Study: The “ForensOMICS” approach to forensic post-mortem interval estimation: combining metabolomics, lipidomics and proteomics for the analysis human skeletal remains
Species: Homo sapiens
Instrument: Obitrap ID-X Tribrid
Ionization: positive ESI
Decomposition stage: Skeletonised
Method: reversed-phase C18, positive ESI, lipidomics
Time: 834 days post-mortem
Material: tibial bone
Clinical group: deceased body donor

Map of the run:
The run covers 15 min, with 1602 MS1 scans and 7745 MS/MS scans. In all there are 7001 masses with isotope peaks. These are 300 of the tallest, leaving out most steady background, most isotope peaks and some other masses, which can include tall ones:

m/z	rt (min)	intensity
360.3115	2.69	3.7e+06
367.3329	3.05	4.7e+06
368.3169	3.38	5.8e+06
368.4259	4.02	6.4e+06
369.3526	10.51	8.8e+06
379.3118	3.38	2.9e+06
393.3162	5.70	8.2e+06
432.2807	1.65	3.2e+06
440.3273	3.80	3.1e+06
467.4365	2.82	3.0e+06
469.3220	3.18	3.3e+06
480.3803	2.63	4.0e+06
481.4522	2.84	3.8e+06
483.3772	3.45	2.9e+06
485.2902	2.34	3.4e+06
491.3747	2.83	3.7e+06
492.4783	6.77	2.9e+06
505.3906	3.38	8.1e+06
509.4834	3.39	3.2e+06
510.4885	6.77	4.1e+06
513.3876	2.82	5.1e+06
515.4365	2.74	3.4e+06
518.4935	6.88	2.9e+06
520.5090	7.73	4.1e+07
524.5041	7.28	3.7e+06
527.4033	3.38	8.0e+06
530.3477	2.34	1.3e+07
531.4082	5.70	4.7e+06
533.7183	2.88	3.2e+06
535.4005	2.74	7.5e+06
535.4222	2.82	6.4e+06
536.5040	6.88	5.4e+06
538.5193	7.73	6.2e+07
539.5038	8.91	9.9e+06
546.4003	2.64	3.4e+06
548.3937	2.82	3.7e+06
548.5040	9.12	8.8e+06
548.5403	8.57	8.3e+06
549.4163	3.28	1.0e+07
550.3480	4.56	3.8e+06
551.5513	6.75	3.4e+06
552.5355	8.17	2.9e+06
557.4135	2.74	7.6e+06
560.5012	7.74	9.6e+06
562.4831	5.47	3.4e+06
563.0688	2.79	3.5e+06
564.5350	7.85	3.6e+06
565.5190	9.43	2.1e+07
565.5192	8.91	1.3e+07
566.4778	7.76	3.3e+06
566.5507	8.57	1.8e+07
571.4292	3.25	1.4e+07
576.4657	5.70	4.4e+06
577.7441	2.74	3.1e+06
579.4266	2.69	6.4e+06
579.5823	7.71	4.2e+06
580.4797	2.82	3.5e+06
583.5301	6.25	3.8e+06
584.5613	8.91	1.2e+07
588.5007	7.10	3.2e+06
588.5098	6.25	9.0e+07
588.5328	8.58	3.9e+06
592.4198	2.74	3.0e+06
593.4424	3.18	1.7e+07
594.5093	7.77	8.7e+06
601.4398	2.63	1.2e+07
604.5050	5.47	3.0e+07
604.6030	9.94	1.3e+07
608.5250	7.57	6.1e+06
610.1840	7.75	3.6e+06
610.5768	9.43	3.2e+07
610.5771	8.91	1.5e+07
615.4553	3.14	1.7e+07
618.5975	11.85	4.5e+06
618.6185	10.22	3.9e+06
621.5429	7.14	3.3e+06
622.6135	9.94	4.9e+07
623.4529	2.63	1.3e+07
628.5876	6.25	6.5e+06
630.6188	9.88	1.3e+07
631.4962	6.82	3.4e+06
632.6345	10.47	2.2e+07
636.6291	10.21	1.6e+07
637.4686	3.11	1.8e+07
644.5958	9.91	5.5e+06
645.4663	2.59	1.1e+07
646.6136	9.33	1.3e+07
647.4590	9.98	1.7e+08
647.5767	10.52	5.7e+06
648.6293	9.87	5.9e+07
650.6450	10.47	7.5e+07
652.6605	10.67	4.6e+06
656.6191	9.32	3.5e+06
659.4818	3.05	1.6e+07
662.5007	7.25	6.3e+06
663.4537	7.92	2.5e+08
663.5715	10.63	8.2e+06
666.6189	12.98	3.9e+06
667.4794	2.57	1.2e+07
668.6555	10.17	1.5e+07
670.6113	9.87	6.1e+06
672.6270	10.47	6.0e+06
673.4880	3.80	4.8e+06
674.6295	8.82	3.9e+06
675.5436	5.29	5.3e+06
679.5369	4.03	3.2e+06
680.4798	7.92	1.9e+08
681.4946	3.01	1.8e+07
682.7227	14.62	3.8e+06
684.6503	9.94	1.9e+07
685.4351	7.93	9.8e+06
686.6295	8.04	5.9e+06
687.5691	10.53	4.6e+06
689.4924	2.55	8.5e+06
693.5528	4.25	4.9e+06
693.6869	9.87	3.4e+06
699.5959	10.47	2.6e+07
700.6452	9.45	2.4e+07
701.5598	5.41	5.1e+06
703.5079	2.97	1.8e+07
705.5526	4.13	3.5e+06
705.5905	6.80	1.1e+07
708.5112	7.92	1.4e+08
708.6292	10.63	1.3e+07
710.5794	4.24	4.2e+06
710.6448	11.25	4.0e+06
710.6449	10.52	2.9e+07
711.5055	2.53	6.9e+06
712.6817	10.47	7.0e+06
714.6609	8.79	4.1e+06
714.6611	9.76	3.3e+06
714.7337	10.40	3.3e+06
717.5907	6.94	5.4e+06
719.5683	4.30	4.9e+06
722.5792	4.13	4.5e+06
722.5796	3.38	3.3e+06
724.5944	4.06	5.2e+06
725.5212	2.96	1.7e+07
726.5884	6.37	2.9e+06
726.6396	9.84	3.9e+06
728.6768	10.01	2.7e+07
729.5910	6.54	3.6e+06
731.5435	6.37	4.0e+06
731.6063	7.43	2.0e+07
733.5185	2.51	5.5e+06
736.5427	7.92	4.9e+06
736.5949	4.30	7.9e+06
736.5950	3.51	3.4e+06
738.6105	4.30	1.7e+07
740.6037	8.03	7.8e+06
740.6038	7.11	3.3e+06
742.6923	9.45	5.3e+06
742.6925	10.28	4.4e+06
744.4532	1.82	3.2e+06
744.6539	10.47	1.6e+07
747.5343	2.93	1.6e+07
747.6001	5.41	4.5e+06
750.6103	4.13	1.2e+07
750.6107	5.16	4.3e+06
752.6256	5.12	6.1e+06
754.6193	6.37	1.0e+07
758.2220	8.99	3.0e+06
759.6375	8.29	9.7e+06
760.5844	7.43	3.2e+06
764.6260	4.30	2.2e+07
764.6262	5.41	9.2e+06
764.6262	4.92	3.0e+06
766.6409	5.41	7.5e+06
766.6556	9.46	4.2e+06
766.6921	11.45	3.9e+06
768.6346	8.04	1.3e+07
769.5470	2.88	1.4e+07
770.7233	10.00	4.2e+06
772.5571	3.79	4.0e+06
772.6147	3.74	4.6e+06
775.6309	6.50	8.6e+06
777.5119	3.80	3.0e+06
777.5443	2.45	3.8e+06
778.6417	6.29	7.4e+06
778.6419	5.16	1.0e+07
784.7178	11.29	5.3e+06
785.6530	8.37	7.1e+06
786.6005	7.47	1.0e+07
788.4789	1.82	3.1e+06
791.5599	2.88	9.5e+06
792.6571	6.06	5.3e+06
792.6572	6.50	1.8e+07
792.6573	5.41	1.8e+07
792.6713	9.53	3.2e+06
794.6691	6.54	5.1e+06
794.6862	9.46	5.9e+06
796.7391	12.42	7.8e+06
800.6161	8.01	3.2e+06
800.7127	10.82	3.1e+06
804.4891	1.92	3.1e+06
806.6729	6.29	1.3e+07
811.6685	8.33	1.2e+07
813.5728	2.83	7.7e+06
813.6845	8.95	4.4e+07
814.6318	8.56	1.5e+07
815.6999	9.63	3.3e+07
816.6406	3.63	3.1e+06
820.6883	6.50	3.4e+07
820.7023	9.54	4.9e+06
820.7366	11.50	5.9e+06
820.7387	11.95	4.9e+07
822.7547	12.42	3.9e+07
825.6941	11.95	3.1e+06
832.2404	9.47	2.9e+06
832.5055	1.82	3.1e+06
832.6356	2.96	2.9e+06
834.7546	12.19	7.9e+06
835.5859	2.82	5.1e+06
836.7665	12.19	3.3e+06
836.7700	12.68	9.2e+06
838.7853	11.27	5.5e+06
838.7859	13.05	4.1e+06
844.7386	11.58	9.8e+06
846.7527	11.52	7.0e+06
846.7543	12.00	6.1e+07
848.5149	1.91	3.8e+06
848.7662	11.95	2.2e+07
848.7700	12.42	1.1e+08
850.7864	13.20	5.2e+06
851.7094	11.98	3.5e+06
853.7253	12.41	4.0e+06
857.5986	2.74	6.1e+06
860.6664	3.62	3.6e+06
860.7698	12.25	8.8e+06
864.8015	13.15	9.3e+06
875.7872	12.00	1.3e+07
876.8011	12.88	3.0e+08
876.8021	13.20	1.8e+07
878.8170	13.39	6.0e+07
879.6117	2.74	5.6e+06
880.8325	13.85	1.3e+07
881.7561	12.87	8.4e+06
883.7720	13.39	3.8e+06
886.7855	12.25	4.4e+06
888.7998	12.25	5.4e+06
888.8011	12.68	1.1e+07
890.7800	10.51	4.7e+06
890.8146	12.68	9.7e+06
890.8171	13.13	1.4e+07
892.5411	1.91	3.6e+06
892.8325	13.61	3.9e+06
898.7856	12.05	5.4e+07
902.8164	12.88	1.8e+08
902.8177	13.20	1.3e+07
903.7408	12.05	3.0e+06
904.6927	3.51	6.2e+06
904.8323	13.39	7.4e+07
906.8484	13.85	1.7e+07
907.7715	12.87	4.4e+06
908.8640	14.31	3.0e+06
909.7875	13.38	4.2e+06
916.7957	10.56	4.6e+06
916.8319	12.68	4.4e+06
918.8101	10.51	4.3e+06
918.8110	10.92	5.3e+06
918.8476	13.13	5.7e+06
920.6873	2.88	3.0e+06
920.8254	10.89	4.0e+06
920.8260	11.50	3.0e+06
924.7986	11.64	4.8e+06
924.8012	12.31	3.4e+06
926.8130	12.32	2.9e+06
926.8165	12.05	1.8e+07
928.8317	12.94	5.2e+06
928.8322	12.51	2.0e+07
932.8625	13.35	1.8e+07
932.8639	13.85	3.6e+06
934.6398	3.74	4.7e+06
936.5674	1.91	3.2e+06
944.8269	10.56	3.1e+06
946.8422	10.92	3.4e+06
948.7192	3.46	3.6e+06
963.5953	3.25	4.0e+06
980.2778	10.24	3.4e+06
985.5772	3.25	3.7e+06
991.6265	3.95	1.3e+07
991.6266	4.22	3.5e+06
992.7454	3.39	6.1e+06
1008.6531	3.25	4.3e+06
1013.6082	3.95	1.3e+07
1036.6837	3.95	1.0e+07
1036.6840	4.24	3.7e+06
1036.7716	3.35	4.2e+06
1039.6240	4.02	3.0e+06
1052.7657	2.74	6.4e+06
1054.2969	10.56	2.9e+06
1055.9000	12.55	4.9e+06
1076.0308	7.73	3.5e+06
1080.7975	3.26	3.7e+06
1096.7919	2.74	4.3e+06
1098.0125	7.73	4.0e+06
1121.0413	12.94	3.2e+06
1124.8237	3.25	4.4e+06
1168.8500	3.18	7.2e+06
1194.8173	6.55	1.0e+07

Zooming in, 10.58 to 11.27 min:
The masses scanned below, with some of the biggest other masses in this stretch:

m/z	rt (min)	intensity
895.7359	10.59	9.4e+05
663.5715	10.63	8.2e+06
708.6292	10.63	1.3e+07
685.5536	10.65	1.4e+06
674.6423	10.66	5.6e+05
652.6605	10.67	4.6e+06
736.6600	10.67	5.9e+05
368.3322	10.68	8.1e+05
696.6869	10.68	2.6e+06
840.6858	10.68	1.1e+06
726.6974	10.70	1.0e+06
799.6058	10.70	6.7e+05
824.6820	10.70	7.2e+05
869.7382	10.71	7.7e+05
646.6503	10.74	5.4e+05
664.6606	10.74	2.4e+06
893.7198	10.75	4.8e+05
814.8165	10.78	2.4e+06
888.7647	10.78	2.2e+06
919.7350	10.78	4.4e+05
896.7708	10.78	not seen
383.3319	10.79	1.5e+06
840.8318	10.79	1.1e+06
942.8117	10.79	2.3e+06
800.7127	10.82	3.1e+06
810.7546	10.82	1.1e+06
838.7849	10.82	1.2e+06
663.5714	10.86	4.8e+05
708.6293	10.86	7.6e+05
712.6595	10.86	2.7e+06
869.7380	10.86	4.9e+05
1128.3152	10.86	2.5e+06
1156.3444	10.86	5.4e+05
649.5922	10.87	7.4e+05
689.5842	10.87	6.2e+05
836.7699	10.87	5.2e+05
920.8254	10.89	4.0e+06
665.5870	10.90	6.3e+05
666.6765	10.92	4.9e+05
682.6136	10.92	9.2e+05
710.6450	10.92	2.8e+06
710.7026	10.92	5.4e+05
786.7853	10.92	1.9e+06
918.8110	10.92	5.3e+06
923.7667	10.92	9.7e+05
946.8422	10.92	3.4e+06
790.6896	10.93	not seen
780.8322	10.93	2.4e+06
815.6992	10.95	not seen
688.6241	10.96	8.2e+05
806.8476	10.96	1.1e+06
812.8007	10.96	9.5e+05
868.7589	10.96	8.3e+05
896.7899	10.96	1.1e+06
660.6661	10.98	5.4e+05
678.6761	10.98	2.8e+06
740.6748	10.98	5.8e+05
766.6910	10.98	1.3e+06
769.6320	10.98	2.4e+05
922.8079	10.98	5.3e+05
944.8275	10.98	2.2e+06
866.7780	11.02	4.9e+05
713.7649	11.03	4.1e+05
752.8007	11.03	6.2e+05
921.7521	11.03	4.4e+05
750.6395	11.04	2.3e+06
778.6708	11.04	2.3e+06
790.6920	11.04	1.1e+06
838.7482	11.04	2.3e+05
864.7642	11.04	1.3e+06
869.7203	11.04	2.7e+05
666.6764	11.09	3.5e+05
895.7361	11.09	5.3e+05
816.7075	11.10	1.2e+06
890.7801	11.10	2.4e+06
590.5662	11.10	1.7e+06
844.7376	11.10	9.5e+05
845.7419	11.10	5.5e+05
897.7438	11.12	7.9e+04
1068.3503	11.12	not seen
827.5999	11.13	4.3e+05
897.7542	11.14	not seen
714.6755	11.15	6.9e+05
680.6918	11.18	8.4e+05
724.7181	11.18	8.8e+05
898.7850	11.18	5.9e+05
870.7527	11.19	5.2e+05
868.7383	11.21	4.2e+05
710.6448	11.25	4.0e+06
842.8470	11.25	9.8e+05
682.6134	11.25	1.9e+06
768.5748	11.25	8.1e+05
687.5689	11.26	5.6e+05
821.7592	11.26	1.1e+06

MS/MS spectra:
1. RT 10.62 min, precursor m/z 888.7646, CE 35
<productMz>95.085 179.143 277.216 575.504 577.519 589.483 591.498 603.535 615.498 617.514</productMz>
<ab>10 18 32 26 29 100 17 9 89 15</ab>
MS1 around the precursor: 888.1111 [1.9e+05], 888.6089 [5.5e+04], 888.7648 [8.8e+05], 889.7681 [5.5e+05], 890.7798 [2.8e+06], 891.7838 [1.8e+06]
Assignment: C55H102NO7+; most likely C55H98O7 as [M+NH4]+. No structure assigned. Class: Glycerolipids.
Peak formulas, by exact mass: 617.514: C39H69O5+ | 615.498: C39H67O5+ | 603.535: C39H71O4+ | 591.498: C37H67O5+ | 589.483: C37H65O5+ | 577.519: C37H69O4+ | 575.504: C37H67O4+ | 277.216: C18H29O2+ | 179.143: C12H19O+ | 95.085: C7H11+

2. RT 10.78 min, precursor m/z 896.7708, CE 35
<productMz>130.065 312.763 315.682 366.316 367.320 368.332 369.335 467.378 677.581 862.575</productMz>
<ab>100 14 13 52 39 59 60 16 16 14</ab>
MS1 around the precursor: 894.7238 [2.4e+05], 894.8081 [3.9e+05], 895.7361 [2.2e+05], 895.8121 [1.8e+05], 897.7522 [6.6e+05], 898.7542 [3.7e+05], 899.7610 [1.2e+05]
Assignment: The ion is C57H102NO6+. Class: Glycerolipids.
Peak formulas, by exact mass: 369.335: C23H45O3+ | 368.332: C26H42N+ | 367.320: C23H43O3+ | 366.316: C26H40N+

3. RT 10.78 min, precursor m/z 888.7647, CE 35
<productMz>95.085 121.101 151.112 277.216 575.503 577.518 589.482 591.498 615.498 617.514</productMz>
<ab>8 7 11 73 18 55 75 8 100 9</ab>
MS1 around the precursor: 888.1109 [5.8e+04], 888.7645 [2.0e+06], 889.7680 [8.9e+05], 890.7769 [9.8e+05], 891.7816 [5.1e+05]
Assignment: C55H102NO7+; most likely C55H98O7 as [M+NH4]+. No structure assigned.
Peak formulas, by exact mass: 617.514: C39H69O5+ | 615.498: C39H67O5+ | 591.498: C37H67O5+ | 589.482: C37H65O5+ | 577.518: C37H69O4+ | 575.503: C37H67O4+ | 277.216: C18H29O2+ | 151.112: C10H15O+ | 121.101: C9H13+ | 95.085: C7H11+

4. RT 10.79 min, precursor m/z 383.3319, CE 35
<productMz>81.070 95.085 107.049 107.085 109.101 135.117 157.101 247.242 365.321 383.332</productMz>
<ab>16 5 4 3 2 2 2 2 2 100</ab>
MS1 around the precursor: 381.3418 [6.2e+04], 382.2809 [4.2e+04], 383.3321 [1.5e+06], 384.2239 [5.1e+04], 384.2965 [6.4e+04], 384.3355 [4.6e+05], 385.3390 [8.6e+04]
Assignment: The ion is C27H43O+. Class: Steroids and steroid derivatives.
Peak formulas, by exact mass: 383.332: C27H43O+ precursor | 365.321: C27H41+ | 247.242: C18H31+ | 157.101: C12H13+ | 135.117: C10H15+ | 109.101: C8H13+ | 107.085: C8H11+ | 107.049: C7H7O+ | 95.085: C7H11+ | 81.070: C6H9+

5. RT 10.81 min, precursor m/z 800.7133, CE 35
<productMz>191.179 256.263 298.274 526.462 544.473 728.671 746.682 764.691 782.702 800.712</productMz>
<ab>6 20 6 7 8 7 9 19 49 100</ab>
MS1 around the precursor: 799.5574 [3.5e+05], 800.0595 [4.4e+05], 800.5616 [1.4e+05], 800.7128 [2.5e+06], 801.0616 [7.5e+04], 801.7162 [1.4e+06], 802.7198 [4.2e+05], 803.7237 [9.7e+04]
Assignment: C51H94NO5+; most likely C51H93NO5 as [M+H]+. No structure assigned.
Peak formulas, by exact mass: 800.712: C51H94NO5+ precursor | 782.702: C51H92NO4+ | 764.691: C51H90NO3+ | 746.682: C51H88NO2+ | 728.671: C51H86NO+ | 544.473: C35H62NO3+ | 526.462: C35H60NO2+ | 298.274: C18H36NO2+ | 256.263: C16H34NO+ | 191.179: C14H23+

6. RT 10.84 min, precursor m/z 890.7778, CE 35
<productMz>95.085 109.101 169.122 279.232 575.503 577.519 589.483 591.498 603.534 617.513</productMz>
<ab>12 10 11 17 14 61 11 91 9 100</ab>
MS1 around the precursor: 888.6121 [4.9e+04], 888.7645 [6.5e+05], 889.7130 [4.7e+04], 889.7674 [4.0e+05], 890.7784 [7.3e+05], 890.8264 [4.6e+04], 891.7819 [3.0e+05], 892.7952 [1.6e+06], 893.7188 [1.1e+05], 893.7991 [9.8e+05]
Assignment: [M+NH4]+ of C55H100O7. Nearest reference: TG 52:3;O; the fit is partial. Only the total of carbons and double bonds is known.
Peak formulas, by exact mass: 617.513: C39H69O5+ | 603.534: C39H71O4+ | 591.498: C37H67O5+ | 589.483: C37H65O5+ | 577.519: C37H69O4+ | 279.232: C18H31O2+

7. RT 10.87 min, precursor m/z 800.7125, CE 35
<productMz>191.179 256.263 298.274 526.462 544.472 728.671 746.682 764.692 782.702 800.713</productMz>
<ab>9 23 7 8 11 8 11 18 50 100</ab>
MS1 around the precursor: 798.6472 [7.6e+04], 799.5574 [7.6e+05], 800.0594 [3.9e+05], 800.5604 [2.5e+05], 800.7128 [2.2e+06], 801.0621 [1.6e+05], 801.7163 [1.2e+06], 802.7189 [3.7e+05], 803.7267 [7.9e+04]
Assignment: C51H94NO5+; most likely C51H93NO5 as [M+H]+. No structure assigned.
Peak formulas, by exact mass: 800.713: C51H94NO5+ precursor | 782.702: C51H92NO4+ | 764.692: C51H90NO3+ | 746.682: C51H88NO2+ | 728.671: C51H86NO+ | 544.472: C35H62NO3+ | 526.462: C35H60NO2+ | 298.274: C18H36NO2+ | 256.263: C16H34NO+ | 191.179: C14H23+

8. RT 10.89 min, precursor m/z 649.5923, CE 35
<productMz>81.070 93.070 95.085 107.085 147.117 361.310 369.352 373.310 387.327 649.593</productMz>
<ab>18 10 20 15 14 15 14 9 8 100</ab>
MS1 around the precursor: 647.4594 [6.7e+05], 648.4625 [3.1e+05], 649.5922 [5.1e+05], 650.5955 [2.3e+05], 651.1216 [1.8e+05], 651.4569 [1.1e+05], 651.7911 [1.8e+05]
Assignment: Ion formula probably C45H77O2+. Class: Steroids and steroid derivatives.
Peak formulas, by exact mass: 649.593: C45H77O2+ precursor | 387.327: C26H43O2+ | 373.310: C25H41O2+ | 369.352: C27H45+ | 361.310: C24H41O2+ | 147.117: C11H15+ | 107.085: C8H11+ | 95.085: C7H11+ | 93.070: C7H9+ | 81.070: C6H9+

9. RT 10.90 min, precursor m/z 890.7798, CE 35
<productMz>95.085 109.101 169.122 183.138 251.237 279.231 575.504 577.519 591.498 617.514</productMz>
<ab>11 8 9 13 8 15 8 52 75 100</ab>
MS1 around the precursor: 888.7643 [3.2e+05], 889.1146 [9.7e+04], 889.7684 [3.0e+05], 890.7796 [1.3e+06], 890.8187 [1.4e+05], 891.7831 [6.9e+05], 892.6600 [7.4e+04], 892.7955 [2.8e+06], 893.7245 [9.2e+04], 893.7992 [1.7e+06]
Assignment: C55H104NO7+; most likely C55H100O7 as [M+NH4]+. No structure assigned. Class: Glycerolipids.
Peak formulas, by exact mass: 617.514: C39H69O5+ | 591.498: C37H67O5+ | 577.519: C37H69O4+ | 575.504: C37H67O4+ | 279.231: C18H31O2+ | 251.237: C17H31O+ | 183.138: C11H19O2+ | 169.122: C10H17O2+ | 109.101: C8H13+ | 95.085: C7H11+

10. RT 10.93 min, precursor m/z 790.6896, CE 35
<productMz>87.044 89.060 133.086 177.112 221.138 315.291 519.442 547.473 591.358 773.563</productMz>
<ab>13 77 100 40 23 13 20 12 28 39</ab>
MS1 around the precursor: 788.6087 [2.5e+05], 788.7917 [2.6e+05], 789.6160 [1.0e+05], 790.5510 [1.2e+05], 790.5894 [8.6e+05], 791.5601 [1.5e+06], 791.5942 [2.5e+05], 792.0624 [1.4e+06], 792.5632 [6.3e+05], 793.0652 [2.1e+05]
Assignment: Lipid: TG 46:3 (C49H88O6, [M+NH4]+). Sum composition; the individual chains are not resolved.
Peak formulas, by exact mass: 547.473: C35H63O4+ | 519.442: C33H59O4+ | 315.291: C22H37N+• | 87.044: C4H7O2+

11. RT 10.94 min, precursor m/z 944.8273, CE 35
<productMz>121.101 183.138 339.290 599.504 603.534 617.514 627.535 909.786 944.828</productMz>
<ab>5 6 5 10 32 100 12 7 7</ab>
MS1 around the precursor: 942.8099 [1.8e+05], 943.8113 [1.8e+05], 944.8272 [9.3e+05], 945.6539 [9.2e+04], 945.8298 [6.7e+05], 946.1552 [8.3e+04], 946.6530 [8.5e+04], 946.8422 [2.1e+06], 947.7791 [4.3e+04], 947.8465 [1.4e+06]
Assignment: Ion formula probably C59H110NO7+.
Peak formulas, by exact mass: 944.828: C59H110NO7+ precursor | 909.786: C59H105O6+ | 627.535: C41H71O4+ | 617.514: C39H69O5+ | 603.534: C39H71O4+ | 599.504: C39H67O4+ | 339.290: C21H39O3+ | 183.138: C11H19O2+ | 121.101: C9H13+

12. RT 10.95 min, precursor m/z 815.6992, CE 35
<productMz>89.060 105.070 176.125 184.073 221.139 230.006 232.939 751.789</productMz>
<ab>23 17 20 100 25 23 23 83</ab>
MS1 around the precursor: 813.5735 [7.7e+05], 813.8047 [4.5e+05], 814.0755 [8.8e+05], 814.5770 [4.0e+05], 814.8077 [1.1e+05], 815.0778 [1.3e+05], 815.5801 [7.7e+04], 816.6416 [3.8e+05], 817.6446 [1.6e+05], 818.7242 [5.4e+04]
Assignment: sphingomyelin; SM 42:1;O2; C47H95N2O6P; [M+H]+. Only the total of carbons and double bonds is known.
Peak formulas, by exact mass: 184.073: C5H15NO4P+ | 105.070: C8H9+

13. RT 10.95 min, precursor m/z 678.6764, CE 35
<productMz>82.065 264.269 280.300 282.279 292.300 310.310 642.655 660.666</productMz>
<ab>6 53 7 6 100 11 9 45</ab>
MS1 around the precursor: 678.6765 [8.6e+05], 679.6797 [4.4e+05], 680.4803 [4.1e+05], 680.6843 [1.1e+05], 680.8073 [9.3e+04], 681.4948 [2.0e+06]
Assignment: [M+H]+ of Cer 44:1;O2, C44H87NO3 (rule-based lipid annotation).
Peak formulas, by exact mass: 660.666: C44H86NO2+ | 642.655: C44H84NO+ | 310.310: C20H40NO+ | 292.300: C20H38N+ | 282.279: C18H36NO+ | 280.300: C19H38N+ | 264.269: C18H34N+ | 82.065: C5H8N+

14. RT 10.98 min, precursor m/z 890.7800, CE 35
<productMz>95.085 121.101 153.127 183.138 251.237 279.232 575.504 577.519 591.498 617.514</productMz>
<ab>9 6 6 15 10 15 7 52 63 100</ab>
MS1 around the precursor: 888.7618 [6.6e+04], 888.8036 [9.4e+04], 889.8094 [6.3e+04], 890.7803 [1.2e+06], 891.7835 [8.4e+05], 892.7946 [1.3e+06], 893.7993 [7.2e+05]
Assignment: C55H104NO7+; most likely C55H100O7 as [M+NH4]+. No structure assigned.
Peak formulas, by exact mass: 617.514: C39H69O5+ | 591.498: C37H67O5+ | 577.519: C37H69O4+ | 575.504: C37H67O4+ | 279.232: C18H31O2+ | 251.237: C17H31O+ | 183.138: C11H19O2+ | 153.127: C10H17O+ | 121.101: C9H13+ | 95.085: C7H11+

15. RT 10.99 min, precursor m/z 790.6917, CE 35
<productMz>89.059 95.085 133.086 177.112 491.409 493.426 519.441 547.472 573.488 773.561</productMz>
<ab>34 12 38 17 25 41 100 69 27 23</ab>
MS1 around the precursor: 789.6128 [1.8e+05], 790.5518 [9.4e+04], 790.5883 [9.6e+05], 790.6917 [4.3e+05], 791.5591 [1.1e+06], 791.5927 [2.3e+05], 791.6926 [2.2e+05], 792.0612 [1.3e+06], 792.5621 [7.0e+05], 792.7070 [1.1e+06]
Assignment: Ion formula probably C49H92NO6+.
Peak formulas, by exact mass: 573.488: C37H65O4+ | 547.472: C35H63O4+ | 519.441: C33H59O4+ | 493.426: C31H57O4+ | 491.409: C31H55O4+ | 95.085: C7H11+

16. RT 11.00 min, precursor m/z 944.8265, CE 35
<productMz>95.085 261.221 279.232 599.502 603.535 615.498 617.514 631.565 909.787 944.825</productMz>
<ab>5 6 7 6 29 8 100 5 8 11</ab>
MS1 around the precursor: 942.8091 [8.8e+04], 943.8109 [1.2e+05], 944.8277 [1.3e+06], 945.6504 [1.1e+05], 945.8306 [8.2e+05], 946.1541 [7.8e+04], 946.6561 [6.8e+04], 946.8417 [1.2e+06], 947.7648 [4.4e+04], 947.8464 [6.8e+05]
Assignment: Ion formula probably C59H110NO7+.
Peak formulas, by exact mass: 944.825: C59H110NO7+ precursor | 909.787: C59H105O6+ | 631.565: C41H75O4+ | 617.514: C39H69O5+ | 615.498: C39H67O5+ | 603.535: C39H71O4+ | 599.502: C39H67O4+ | 279.232: C18H31O2+ | 261.221: C18H29O+ | 95.085: C7H11+

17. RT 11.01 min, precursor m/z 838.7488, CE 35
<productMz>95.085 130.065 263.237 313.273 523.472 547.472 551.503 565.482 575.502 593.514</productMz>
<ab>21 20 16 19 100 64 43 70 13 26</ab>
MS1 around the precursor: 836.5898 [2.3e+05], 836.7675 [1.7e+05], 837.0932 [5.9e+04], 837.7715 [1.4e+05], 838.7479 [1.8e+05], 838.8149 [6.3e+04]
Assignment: The ion is C51H100NO7+. Class: Glycerolipids.
Peak formulas, by exact mass: 593.514: C37H69O5+ | 565.482: C35H65O5+ | 551.503: C35H67O4+ | 523.472: C33H63O4+ | 313.273: C19H37O3+ | 263.237: C18H31O+ | 95.085: C7H11+

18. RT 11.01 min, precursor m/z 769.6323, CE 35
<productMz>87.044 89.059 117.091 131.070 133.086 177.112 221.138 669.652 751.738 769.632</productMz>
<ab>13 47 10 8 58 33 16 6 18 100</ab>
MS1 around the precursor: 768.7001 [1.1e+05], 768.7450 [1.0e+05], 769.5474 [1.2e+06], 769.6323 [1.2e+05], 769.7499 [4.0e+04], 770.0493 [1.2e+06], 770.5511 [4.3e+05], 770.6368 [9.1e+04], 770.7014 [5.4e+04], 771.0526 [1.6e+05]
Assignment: Ion formula probably C47H86NaO6+. The spectrum may be mixed.
Peak formulas, by exact mass: 769.632: C47H86NaO6+ precursor | 131.070: C6H11O3+ | 117.091: C6H13O2+ | 87.044: C4H7O2+

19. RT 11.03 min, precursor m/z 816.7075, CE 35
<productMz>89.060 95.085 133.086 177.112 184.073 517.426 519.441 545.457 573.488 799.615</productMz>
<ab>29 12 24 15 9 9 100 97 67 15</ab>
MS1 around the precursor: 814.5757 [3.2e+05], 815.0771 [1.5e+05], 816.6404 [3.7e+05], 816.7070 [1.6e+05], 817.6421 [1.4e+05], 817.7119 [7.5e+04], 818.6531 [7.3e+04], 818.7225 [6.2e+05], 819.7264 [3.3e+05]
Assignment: C51H94NO6+; most likely C51H90O6 as [M+NH4]+. No structure assigned. Class: Glycerolipids.
Peak formulas, by exact mass: 573.488: C37H65O4+ | 545.457: C35H61O4+ | 519.441: C33H59O4+ | 517.426: C33H57O4+ | 95.085: C7H11+

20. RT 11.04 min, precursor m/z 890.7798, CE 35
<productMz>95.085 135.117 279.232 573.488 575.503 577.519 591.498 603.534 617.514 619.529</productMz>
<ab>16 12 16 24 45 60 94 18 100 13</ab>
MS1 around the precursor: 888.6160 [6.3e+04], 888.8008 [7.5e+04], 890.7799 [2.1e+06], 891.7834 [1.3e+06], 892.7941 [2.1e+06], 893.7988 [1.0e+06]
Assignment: Tentative: TG 52:3;O (C55H100O7, [M+NH4]+). (triacylglycerol).
Peak formulas, by exact mass: 617.514: C39H69O5+ | 603.534: C39H71O4+ | 591.498: C37H67O5+ | 577.519: C37H69O4+ | 279.232: C18H31O2+

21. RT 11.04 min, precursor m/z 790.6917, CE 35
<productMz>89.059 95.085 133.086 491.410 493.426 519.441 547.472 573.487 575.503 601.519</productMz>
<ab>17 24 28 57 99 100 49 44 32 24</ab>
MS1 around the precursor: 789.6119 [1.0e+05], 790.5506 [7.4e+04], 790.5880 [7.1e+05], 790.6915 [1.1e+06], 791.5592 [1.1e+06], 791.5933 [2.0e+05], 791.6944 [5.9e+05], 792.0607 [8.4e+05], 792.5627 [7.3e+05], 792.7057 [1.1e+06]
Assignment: triacylglycerol; TG 46:3; C49H88O6; [M+NH4]+. Only the total of carbons and double bonds is known.
Peak formulas, by exact mass: 601.519: C39H69O4+ | 575.503: C37H67O4+ | 573.487: C37H65O4+ | 547.472: C35H63O4+ | 519.441: C33H59O4+ | 493.426: C31H57O4+ | 491.410: C31H55O4+ | 95.085: C7H11+

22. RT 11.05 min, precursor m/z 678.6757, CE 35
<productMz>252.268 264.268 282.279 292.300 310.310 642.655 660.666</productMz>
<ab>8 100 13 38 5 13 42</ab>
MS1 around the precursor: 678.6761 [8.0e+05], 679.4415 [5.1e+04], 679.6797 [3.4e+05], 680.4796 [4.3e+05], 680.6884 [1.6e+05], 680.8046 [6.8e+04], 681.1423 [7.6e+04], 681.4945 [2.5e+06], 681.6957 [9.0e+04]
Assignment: ceramide; Cer 44:1;O2; C44H87NO3; [M+H]+.
Peak formulas, by exact mass: 660.666: C44H86NO2+ | 642.655: C44H84NO+ | 310.310: C20H40NO+ | 292.300: C20H38N+ | 282.279: C18H36NO+ | 264.268: C18H34N+ | 252.268: C17H34N+

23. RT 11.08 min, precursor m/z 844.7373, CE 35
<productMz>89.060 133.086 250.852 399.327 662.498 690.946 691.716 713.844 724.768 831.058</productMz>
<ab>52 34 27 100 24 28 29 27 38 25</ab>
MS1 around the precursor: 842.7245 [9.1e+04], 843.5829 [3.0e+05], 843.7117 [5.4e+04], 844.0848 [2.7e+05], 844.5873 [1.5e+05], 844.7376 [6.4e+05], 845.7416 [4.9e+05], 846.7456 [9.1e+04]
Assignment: Ion formula probably C53H98NO6+. This scan alone may not settle the call.

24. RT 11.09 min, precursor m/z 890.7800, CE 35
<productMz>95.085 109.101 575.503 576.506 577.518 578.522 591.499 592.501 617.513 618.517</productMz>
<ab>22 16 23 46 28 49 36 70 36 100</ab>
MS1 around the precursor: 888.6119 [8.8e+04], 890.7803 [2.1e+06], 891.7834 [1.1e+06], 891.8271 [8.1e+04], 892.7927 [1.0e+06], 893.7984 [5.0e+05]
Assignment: The ion is C55H104NO7+. This scan alone may not settle the call.

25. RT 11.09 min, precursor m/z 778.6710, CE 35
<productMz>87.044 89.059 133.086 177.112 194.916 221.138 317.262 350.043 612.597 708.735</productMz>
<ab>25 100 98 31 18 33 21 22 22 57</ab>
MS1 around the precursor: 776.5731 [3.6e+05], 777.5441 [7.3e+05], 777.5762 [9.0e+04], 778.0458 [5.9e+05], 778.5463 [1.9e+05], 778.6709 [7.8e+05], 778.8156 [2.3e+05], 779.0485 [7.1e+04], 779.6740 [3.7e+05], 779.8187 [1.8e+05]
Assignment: Fragments with one fitting formula: 89.059 C4H9O2+, 87.044 C4H7O2+. Often a marker: 89.059 (polyethylene glycol unit); isomers are possible. The spectrum may be mixed.

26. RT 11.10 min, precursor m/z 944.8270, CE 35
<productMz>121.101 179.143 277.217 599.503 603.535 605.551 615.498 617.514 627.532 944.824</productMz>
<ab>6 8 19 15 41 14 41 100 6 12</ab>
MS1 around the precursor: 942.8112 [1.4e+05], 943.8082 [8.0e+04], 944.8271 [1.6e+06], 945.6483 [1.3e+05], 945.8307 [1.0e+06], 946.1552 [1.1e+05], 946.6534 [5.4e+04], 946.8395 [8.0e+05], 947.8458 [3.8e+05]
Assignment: Ion formula probably C59H110NO7+.
Peak formulas, by exact mass: 944.824: C59H110NO7+ precursor | 627.532: C41H71O4+ | 617.514: C39H69O5+ | 615.498: C39H67O5+ | 605.551: C39H73O4+ | 603.535: C39H71O4+ | 599.503: C39H67O4+ | 277.217: C18H29O2+ | 179.143: C12H19O+ | 121.101: C9H13+

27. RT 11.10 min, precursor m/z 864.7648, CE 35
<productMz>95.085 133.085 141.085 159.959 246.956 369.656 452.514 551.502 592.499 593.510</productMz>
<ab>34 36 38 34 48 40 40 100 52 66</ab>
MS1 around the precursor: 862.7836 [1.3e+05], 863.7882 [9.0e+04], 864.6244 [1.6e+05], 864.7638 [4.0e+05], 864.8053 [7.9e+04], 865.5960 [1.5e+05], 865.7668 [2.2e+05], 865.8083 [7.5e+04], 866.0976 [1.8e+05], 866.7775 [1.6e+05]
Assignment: The ion is C53H102NO7+. This scan alone may not settle the call.

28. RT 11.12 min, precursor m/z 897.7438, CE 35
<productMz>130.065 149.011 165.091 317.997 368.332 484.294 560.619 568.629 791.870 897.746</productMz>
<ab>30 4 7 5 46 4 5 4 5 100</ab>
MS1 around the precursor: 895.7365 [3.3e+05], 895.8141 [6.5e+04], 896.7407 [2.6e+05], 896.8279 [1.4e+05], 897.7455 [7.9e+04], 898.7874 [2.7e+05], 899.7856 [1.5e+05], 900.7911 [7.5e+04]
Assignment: Ion formula probably C55H100NaO7+. What was isolated is the M+2 isotope of that ion.

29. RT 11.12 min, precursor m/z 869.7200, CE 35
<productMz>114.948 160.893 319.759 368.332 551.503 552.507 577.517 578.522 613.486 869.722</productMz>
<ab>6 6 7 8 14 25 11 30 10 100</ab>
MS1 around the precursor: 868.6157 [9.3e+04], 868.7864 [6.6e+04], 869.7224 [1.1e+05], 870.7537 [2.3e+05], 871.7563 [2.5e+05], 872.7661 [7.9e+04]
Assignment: The ion is C53H98NaO7+. This scan alone may not settle the call.

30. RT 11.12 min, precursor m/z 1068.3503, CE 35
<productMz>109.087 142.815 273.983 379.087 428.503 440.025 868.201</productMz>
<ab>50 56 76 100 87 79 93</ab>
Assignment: Reads as siloxane background ion. This scan alone may not settle the call.

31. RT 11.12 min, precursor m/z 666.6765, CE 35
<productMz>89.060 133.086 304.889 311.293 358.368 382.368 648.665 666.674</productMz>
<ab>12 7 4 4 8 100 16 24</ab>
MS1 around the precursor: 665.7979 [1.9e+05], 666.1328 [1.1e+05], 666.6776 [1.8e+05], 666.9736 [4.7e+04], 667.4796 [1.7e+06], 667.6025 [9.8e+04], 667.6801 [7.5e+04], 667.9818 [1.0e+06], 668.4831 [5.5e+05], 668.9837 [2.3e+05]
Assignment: C43H88NO3+; most likely C43H87NO3 as [M+H]+. No structure assigned. This scan alone may not settle the call.
Peak formulas, by exact mass: 666.674: C43H88NO3+ precursor | 648.665: C43H86NO2+ | 382.368: C24H48NO2+ | 358.368: C22H48NO2+ | 311.293: C20H39O2+

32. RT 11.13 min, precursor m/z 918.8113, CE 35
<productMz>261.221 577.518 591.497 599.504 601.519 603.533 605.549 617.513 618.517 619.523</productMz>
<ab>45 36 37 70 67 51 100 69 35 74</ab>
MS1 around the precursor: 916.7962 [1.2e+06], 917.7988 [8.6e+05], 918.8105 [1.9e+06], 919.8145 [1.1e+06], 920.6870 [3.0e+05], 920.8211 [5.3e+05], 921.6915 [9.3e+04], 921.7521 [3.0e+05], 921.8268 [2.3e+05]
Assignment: Ion formula probably C57H108NO7+.
Peak formulas, by exact mass: 617.513: C39H69O5+ | 605.549: C39H73O4+ | 603.533: C39H71O4+ | 601.519: C39H69O4+ | 591.497: C37H67O5+ | 577.518: C37H69O4+ | 261.221: C18H29O+

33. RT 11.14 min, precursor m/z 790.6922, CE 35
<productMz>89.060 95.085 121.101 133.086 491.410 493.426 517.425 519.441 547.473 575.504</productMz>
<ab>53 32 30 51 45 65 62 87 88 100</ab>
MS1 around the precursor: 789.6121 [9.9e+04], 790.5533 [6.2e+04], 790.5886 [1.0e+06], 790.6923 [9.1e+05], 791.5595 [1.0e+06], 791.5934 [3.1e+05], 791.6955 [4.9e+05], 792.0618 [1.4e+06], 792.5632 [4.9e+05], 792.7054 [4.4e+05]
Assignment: C49H92NO6+; most likely C49H88O6 as [M+NH4]+. No structure assigned. Class: Glycerolipids.
Peak formulas, by exact mass: 575.504: C37H67O4+ | 547.473: C35H63O4+ | 519.441: C33H59O4+ | 517.425: C33H57O4+ | 493.426: C31H57O4+ | 491.410: C31H55O4+ | 121.101: C9H13+ | 95.085: C7H11+

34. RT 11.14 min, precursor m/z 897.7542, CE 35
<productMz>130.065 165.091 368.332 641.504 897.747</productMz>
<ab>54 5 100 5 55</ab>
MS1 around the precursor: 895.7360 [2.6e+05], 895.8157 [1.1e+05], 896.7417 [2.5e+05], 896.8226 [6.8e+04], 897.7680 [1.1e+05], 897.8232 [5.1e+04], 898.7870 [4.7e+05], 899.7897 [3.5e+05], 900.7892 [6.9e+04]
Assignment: Ion formula probably C55H102NaO7+. This scan alone may not settle the call.

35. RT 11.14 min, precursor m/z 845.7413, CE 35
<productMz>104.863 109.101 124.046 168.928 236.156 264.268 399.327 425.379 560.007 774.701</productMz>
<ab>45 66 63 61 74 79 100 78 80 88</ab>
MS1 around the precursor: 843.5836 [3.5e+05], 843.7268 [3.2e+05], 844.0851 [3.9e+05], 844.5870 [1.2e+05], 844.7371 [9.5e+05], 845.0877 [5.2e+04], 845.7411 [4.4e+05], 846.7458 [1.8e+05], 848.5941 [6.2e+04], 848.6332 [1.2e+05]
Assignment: The ion is C53H98NO6+. What was isolated is the M+1 isotope of that ion.

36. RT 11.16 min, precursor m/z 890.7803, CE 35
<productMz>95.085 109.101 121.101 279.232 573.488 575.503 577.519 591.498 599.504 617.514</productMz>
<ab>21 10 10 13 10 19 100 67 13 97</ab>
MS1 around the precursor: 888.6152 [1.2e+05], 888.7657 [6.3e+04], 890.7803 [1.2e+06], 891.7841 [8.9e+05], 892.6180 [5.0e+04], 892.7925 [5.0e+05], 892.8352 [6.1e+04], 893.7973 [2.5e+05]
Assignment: C55H100O7, [M+NH4]+: TG 52:3;O or an isomer (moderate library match). Only the total of carbons and double bonds is known.
Peak formulas, by exact mass: 617.514: C39H69O5+ | 591.498: C37H67O5+ | 577.519: C37H69O4+ | 575.503: C37H67O4+ | 573.488: C37H65O4+ | 279.232: C18H31O2+ | 121.101: C9H13+ | 109.101: C8H13+ | 95.085: C7H11+

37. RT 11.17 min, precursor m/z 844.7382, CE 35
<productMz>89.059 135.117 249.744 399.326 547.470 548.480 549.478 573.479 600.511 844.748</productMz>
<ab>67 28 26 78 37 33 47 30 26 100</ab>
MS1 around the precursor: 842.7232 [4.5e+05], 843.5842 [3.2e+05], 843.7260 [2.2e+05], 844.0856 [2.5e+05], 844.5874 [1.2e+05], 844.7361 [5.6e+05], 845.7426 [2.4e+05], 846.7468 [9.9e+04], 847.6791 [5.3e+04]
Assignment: Ion formula probably C53H98NO6+.
Peak formulas, by exact mass: 600.511: C39H68O4+• | 548.480: C35H64O4+• | 547.470: C35H63O4+ | 399.326: C27H43O2+ | 135.117: C10H15+

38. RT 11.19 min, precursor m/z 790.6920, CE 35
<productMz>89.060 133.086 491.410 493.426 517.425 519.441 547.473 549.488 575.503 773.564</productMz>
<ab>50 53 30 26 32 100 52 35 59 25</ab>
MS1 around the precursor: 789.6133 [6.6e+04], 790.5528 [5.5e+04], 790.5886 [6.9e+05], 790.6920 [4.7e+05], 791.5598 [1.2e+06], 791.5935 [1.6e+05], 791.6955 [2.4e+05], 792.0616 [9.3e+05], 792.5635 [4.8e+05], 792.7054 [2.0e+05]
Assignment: Ion formula probably C49H92NO6+.
Peak formulas, by exact mass: 575.503: C37H67O4+ | 549.488: C35H65O4+ | 547.473: C35H63O4+ | 519.441: C33H59O4+ | 517.425: C33H57O4+ | 493.426: C31H57O4+ | 491.410: C31H55O4+

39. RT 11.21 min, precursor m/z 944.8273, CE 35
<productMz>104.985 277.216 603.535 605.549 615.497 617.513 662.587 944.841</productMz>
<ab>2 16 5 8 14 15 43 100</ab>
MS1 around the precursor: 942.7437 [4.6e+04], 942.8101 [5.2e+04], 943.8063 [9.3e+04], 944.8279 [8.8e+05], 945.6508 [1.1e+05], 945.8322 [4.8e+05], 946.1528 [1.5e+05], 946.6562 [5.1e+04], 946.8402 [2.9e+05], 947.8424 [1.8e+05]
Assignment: Ion formula probably C59H110NO7+. This scan alone may not settle the call.
Peak formulas, by exact mass: 617.513: C39H69O5+ | 615.497: C39H67O5+ | 605.549: C39H73O4+ | 603.535: C39H71O4+ | 277.216: C18H29O2+

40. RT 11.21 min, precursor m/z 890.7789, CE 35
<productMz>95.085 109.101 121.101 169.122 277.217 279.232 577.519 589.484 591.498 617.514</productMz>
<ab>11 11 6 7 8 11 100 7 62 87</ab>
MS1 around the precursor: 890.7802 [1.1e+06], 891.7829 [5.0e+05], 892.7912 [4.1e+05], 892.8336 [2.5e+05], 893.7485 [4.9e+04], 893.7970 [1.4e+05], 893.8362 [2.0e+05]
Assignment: Tentative: TG 52:3;O (C55H100O7, [M+NH4]+). Only the total of carbons and double bonds is known.
Peak formulas, by exact mass: 617.514: C39H69O5+ | 591.498: C37H67O5+ | 577.519: C37H69O4+ | 279.232: C18H31O2+ | 121.101: C9H13+ | 109.101: C8H13+ | 95.085: C7H11+

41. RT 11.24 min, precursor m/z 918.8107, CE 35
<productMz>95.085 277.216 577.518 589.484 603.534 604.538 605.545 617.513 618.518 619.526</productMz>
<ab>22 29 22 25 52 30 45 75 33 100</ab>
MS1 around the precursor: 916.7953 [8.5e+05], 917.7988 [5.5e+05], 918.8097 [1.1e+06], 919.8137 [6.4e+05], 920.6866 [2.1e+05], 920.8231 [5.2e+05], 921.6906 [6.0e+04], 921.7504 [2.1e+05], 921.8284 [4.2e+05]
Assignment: Ion formula probably C57H108NO7+.
Peak formulas, by exact mass: 619.526: C39H71O5+ | 617.513: C39H69O5+ | 603.534: C39H71O4+ | 589.484: C37H65O5+ | 577.518: C37H69O4+ | 277.216: C18H29O2+ | 95.085: C7H11+

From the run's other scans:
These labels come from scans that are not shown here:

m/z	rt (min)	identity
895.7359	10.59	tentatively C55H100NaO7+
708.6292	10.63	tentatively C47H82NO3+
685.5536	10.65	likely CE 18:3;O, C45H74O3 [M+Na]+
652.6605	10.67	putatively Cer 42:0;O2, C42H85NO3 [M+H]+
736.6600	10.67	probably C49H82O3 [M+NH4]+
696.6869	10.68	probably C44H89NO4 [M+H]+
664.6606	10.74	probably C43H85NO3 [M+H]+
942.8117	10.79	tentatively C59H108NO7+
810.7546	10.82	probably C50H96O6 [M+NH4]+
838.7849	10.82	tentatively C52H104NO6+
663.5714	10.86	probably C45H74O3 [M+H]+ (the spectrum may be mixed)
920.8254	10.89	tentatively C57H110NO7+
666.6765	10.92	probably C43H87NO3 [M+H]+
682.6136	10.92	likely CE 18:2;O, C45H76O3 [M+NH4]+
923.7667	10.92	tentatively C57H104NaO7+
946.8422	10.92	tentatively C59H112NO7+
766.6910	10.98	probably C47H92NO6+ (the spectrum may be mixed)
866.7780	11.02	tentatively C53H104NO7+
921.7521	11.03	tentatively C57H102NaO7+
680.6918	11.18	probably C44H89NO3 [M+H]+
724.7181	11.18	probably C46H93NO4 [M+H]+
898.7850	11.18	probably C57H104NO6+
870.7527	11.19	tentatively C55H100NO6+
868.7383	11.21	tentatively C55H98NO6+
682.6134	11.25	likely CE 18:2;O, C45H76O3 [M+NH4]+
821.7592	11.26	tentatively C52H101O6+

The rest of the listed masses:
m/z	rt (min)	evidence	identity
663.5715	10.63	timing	probably [M+H]+ of the molecule that gives 685.5536 (likely CE 18:3;O)
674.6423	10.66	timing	probably [M+Na]+ of the molecule that gives 652.6605 (putatively Cer 42:0;O2)
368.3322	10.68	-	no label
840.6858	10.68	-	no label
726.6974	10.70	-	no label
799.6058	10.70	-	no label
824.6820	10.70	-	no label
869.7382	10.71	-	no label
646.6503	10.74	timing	probably [M+H-H2O]+ of the molecule that gives 664.6606 (C43H85NO3)
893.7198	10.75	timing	probably [M+Na]+ of the molecule that gives 888.7647 (C55H98O7)
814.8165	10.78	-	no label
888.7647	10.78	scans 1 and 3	probably C55H98O7 [M+NH4]+
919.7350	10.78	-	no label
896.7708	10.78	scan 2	C57H102NO6+ (not in the survey scan, so doubtful)
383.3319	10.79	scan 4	C27H43O+
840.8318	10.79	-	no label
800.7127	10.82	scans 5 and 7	probably C51H93NO5 [M+H]+
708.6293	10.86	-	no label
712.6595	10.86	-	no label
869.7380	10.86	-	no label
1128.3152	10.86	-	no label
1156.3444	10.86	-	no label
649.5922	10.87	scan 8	tentatively C45H77O2+
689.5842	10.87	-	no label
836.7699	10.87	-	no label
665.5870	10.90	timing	probably [M+H]+ of the molecule that gives 682.6136 (likely CE 18:2;O)
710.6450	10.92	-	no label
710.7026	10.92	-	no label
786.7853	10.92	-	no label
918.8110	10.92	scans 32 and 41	tentatively C57H108NO7+
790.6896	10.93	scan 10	TG 46:3, C49H88O6 [M+NH4]+ (not in the survey scan, so doubtful)
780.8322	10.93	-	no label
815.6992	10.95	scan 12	SM 42:1;O2, C47H95N2O6P [M+H]+ (not in the survey scan, so doubtful)
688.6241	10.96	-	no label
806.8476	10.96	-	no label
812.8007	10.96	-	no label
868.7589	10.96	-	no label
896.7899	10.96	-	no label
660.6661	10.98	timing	probably [M+H-H2O]+ of the molecule that gives 678.6761 (Cer 44:1;O2)
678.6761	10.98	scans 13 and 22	Cer 44:1;O2, C44H87NO3 [M+H]+
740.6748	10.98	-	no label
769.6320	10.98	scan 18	tentatively C47H86NaO6+ (the spectrum may be mixed)
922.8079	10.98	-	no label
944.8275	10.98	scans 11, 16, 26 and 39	tentatively C59H110NO7+
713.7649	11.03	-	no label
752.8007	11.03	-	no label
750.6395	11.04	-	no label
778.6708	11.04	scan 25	no label
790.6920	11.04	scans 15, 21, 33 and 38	TG 46:3, C49H88O6 [M+NH4]+
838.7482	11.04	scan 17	C51H100NO7+
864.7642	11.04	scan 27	probably C53H102NO7+
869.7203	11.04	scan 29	probably C53H98NaO7+
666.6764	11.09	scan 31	probably C43H87NO3 [M+H]+
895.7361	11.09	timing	probably [M+Na]+ of the molecule that gives 890.7801 (tentatively TG 52:3;O or an isomer)
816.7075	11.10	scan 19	probably C51H90O6 [M+NH4]+
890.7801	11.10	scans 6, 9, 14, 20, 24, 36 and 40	tentatively TG 52:3;O or an isomer, C55H100O7 [M+NH4]+
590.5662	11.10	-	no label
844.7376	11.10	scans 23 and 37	tentatively C53H98NO6+
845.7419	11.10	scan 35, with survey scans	probably an isotope peak of 844.7376
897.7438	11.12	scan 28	perhaps an isotope peak of C55H100NaO7+
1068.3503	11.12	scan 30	probably a siloxane background ion (not in the survey scan, so doubtful)
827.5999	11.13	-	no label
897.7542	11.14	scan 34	tentatively C55H102NaO7+ (not in the survey scan, so doubtful)
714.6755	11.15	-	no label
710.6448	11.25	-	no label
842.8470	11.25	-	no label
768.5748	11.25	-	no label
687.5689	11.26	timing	probably [M+Na]+ of the molecule that gives 682.6134 (likely CE 18:2;O)

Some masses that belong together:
- At 10.65 min, 2 masses probably come from one molecule, likely CE 18:3;O (C45H74O3): 685.5536 [M+Na]+ and 663.5715 [M+H]+.
- At 10.67 min, 2 masses probably come from one molecule, putatively Cer 42:0;O2 (C42H85NO3): 652.6605 [M+H]+ and 674.6423 [M+Na]+.
- At 10.74 min, 2 masses probably come from one molecule, C43H85NO3: 664.6606 [M+H]+ and 646.6503 [M+H-H2O]+.
- At 10.78 min, 2 masses probably come from one molecule, C55H98O7: 888.7647 [M+NH4]+ and 893.7198 [M+Na]+.
- At 10.92 min, 2 masses probably come from one molecule, likely CE 18:2;O (C45H76O3): 682.6136 [M+NH4]+ and 665.5870 [M+H]+.
- At 10.98 min, 2 masses probably come from one molecule, Cer 44:1;O2 (C44H87NO3): 678.6761 [M+H]+ and 660.6661 [M+H-H2O]+.
- At 11.10 min, 2 masses probably come from one molecule, tentatively TG 52:3;O or an isomer (C55H100O7): 890.7801 [M+NH4]+ and 895.7361 [M+Na]+.
- At 11.25 min, 2 masses probably come from one molecule, likely CE 18:2;O (C45H76O3): 682.6134 [M+NH4]+ and 687.5689 [M+Na]+.